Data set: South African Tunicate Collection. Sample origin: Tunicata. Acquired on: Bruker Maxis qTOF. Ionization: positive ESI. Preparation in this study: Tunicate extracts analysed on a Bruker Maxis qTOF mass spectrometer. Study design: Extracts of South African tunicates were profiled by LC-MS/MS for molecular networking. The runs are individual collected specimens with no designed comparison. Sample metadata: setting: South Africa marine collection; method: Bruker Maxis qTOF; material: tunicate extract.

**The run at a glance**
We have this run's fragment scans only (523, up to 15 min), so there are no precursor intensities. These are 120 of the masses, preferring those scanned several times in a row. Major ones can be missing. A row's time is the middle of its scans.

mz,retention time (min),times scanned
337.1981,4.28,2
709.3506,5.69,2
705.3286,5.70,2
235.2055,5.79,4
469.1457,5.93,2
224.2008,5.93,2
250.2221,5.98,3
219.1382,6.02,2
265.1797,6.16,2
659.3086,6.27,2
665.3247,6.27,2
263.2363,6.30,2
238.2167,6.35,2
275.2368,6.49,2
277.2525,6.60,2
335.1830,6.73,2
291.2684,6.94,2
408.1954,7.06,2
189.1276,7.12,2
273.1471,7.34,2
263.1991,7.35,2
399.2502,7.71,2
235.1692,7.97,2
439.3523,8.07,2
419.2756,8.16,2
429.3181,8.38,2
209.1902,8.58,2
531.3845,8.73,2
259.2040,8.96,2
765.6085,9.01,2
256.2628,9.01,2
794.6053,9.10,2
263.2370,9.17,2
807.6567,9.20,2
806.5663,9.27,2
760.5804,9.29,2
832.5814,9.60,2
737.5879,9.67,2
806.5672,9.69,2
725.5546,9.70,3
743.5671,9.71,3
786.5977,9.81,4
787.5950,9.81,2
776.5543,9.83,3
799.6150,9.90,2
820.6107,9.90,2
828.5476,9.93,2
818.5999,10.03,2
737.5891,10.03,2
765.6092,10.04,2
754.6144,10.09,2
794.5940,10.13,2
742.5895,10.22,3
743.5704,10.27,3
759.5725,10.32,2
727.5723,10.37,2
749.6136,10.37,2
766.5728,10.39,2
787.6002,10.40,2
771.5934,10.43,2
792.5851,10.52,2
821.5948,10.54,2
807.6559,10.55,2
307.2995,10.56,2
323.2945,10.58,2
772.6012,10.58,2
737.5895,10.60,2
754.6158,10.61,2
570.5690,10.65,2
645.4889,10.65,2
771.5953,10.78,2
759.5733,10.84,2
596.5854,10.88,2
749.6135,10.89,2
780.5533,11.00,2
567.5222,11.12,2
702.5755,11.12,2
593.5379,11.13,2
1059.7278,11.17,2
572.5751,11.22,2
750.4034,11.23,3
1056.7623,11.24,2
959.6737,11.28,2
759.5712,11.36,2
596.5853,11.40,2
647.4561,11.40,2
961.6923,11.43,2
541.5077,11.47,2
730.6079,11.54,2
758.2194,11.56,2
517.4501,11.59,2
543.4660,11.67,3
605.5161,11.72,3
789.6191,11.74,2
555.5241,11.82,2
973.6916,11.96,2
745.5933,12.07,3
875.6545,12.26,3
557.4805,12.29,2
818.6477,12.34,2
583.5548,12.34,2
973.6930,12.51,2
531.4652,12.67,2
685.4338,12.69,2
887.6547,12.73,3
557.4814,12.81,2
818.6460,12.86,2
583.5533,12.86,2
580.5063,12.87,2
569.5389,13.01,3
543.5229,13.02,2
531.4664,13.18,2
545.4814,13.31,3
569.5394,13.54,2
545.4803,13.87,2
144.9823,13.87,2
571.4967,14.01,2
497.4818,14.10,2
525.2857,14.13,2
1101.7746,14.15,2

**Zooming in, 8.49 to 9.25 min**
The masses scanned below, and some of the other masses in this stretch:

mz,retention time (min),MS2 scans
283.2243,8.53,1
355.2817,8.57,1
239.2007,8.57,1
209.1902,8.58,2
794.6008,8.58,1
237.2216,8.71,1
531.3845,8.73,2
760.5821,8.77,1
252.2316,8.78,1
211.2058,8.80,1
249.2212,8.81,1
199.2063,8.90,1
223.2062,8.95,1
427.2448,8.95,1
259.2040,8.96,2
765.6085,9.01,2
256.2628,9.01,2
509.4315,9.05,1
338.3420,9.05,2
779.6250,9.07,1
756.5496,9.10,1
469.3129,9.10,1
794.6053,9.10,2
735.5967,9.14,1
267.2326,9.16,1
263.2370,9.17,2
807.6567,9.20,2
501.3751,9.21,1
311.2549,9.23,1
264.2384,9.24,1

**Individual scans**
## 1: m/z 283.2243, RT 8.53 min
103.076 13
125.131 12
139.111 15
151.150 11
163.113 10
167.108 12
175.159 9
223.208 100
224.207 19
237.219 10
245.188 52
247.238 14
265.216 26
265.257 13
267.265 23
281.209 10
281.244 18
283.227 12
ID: Not annotated.

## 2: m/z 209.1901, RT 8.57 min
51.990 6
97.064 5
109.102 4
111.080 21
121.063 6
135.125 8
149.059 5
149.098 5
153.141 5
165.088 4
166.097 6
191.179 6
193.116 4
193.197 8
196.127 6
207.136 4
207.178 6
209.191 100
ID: Likely formula C14H24O ([M+H]+, ion C14H25O+).

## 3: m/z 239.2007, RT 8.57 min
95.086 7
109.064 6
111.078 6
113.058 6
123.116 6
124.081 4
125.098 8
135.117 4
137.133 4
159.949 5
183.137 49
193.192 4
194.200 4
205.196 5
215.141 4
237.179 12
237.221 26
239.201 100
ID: The ion is C15H27O2+.
Peaks: m/z 239.201 precursor; m/z 183.137 C11H19O2+; m/z 137.133 C10H17+; m/z 135.117 C10H15+; m/z 123.116 C9H15+; m/z 109.064 C7H9O+; m/z 95.086 C7H11+

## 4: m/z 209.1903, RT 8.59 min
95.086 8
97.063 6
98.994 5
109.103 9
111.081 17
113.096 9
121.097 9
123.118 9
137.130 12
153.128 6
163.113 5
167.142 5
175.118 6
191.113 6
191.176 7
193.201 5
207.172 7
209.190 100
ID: The ion is C14H25O+.

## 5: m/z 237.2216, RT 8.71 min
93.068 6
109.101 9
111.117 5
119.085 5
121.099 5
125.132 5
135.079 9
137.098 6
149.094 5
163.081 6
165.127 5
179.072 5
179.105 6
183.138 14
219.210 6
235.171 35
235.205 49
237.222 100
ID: Best ion formula, uncertain: C16H29O+.

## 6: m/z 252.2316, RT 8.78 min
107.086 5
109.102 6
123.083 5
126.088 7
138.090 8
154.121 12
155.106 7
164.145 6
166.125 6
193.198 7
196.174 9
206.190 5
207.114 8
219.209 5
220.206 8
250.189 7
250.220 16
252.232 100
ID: The ion is C16H30NO+. This ion alone may not settle the call.

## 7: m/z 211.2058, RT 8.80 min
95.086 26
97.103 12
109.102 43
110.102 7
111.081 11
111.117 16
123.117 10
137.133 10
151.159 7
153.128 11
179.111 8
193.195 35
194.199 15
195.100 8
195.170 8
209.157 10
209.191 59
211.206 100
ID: The ion is C14H27O+.
Peaks: m/z 211.206 precursor; m/z 193.195 C14H25+; m/z 153.128 C10H17O+; m/z 137.133 C10H17+; m/z 123.117 C9H15+; m/z 111.117 C8H15+; m/z 111.081 C7H11O+; m/z 109.102 C8H13+; m/z 95.086 C7H11+

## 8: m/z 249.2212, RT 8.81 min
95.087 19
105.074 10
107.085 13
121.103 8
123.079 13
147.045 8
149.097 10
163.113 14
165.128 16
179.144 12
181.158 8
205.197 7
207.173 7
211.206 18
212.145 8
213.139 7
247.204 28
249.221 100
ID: Best ion formula, uncertain: C17H29O+. A better scan would help confirm this.

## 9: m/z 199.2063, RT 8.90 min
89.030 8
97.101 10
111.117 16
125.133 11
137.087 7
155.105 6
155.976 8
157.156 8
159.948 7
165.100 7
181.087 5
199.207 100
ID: Best ion formula, uncertain: C13H27O+.

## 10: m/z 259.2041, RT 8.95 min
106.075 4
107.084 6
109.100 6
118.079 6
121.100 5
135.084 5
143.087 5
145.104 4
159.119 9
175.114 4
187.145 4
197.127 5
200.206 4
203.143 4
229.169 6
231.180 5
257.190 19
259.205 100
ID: Mass differences fit C4H8 to 203.143.

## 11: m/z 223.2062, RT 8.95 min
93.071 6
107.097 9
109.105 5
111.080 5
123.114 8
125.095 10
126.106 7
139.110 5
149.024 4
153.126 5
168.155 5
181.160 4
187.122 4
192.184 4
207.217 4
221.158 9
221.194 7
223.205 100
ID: Best ion formula, uncertain: C15H27O+.

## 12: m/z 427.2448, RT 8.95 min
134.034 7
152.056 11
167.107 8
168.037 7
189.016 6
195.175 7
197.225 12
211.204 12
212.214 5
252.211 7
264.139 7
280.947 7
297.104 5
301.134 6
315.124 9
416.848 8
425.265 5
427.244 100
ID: Best ion formula, uncertain: C24H36NaO5+.

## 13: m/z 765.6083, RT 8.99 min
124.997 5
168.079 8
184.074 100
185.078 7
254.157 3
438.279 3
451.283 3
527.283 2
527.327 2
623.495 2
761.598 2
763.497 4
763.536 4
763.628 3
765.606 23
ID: Tentatively the lipid PC 33:0 (C41H82NO8P, [M+NH4]+).
Peaks: m/z 765.606 precursor; m/z 184.074 C5H15NO4P+; m/z 168.079 C5H15NO3P+

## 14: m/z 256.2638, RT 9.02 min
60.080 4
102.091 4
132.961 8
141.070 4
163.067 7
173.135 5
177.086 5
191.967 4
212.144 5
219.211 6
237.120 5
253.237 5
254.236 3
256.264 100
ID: Best ion formula, uncertain: C16H34NO+. This spectrum alone may not be enough to confirm it.

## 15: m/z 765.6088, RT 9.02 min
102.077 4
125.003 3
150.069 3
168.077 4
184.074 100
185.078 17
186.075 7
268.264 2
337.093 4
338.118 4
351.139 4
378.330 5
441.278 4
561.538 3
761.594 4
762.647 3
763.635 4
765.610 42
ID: Best ion formula, uncertain: C41H86N2O8P+. A better scan would help confirm this.
Peaks: m/z 765.610 precursor; m/z 186.075 C8H12NO4+; m/z 184.074 C5H15NO4P+

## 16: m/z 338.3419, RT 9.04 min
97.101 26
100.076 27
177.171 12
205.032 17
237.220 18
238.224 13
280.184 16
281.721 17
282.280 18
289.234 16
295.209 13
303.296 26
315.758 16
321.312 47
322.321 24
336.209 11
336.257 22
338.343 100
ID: Likely formula C22H43NO ([M+H]+, ion C22H44NO+).

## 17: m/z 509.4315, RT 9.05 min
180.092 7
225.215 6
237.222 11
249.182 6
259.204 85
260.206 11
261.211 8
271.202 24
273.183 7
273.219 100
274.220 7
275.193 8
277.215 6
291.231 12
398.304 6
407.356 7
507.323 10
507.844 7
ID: Ranked ion formulas (unconfirmed): C30H57N2O4+ 0.48.

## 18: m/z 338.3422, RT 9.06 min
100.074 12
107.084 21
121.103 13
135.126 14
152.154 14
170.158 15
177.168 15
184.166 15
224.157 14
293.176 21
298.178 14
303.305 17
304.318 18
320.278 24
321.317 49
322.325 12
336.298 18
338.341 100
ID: Best ion formula, uncertain: C22H44NO+.

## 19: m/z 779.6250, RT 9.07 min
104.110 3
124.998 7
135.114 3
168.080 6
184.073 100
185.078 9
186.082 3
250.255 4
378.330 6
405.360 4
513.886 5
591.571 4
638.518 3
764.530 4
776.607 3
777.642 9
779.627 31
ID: Best ion formula, uncertain: C42H88N2O8P+. A better scan would help confirm this.
Peaks: m/z 779.627 precursor; m/z 184.073 C5H15NO4P+; m/z 168.080 C12H10N+; m/z 124.998 C4HN2O3+

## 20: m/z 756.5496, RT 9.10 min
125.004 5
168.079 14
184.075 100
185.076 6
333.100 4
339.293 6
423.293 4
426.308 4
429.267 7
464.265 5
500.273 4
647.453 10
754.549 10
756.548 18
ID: [M+H]+ of PC 34:3, C42H78NO8P (rule-based lipid annotation).
Peaks: m/z 756.548 precursor; m/z 168.079 C5H15NO3P+

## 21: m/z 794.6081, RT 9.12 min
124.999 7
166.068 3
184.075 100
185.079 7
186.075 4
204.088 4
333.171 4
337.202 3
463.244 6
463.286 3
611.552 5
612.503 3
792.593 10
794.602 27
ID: ether phosphatidylcholine; PC O-38:5; C46H84NO7P; [M+H]+.
Peaks: m/z 794.602 precursor; m/z 124.999 C2H6O4P+

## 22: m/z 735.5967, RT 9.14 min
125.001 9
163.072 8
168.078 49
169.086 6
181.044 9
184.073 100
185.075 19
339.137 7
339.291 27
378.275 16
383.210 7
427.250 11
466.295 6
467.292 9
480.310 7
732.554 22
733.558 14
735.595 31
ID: Tentatively the lipid PC O-32:1 (C40H80NO7P, [M+NH4]+). A better scan would help confirm this.
Peaks: m/z 735.595 precursor; m/z 480.310 C23H47NO7P+; m/z 467.292 C21H44N2O7P+; m/z 466.295 C22H45NO7P+; m/z 378.275 C19H41NO4P+; m/z 184.073 C5H15NO4P+; m/z 169.086 C9H13O3+; m/z 168.078 C5H15NO3P+; m/z 163.072 C5H11N2O4+; m/z 125.001 C2H6O4P+

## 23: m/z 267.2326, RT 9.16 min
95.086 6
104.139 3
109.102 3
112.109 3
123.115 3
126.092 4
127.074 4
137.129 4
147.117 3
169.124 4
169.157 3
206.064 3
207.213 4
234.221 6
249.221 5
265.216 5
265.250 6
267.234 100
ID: Best ion formula, uncertain: C17H31O2+.

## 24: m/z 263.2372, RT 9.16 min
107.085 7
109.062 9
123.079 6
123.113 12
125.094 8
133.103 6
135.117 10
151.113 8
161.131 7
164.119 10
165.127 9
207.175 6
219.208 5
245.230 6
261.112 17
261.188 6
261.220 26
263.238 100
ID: The ion is C18H31O+.

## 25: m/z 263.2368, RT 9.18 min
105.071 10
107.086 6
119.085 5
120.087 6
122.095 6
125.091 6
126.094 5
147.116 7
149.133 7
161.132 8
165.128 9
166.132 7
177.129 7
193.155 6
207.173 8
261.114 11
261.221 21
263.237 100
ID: The ion is C18H31O+.

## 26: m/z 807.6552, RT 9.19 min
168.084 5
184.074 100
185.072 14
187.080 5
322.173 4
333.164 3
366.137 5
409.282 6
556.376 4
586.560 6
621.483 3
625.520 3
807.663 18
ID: Best ion formula, uncertain: C44H92N2O8P+.
Peaks: m/z 807.663 precursor; m/z 184.074 C5H15NO4P+

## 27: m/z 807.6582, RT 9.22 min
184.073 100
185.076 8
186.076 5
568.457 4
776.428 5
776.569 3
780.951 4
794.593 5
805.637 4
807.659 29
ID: The ion is C44H92N2O8P+. Class: Glycerophospholipids.
Peaks: m/z 807.659 precursor; m/z 184.073 C5H15NO4P+

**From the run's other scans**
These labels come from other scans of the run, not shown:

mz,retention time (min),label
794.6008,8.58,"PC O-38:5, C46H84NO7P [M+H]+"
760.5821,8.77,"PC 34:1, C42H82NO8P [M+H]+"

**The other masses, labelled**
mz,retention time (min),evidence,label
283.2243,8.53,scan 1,unlabelled
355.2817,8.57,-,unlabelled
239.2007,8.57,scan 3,C15H27O2+
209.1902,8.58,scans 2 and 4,probably C14H24O [M+H]+
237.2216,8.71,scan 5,tentatively C16H29O+
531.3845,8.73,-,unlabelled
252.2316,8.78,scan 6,probably C16H30NO+
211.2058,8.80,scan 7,C14H27O+
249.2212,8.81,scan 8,tentatively C17H29O+
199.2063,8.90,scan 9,tentatively C13H27O+
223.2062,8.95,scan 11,tentatively C15H27O+
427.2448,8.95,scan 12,tentatively C24H36NaO5+
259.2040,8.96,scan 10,unlabelled
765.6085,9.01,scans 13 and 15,"tentatively PC 33:0, C41H82NO8P [M+NH4]+"
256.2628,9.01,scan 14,tentatively C16H34NO+
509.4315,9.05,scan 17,unlabelled
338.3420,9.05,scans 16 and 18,probably C22H43NO [M+H]+
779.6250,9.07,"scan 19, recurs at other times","tentatively C42H88N2O8P+ (perhaps background, or a peak's tail)"
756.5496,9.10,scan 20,"PC 34:3, C42H78NO8P [M+H]+"
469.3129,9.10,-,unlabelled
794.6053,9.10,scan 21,"PC O-38:5, C46H84NO7P [M+H]+"
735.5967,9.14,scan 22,"tentatively PC O-32:1, C40H80NO7P [M+NH4]+"
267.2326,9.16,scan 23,tentatively C17H31O2+
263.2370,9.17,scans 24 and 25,probably C18H31O+
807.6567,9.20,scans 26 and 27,tentatively C44H92N2O8P+
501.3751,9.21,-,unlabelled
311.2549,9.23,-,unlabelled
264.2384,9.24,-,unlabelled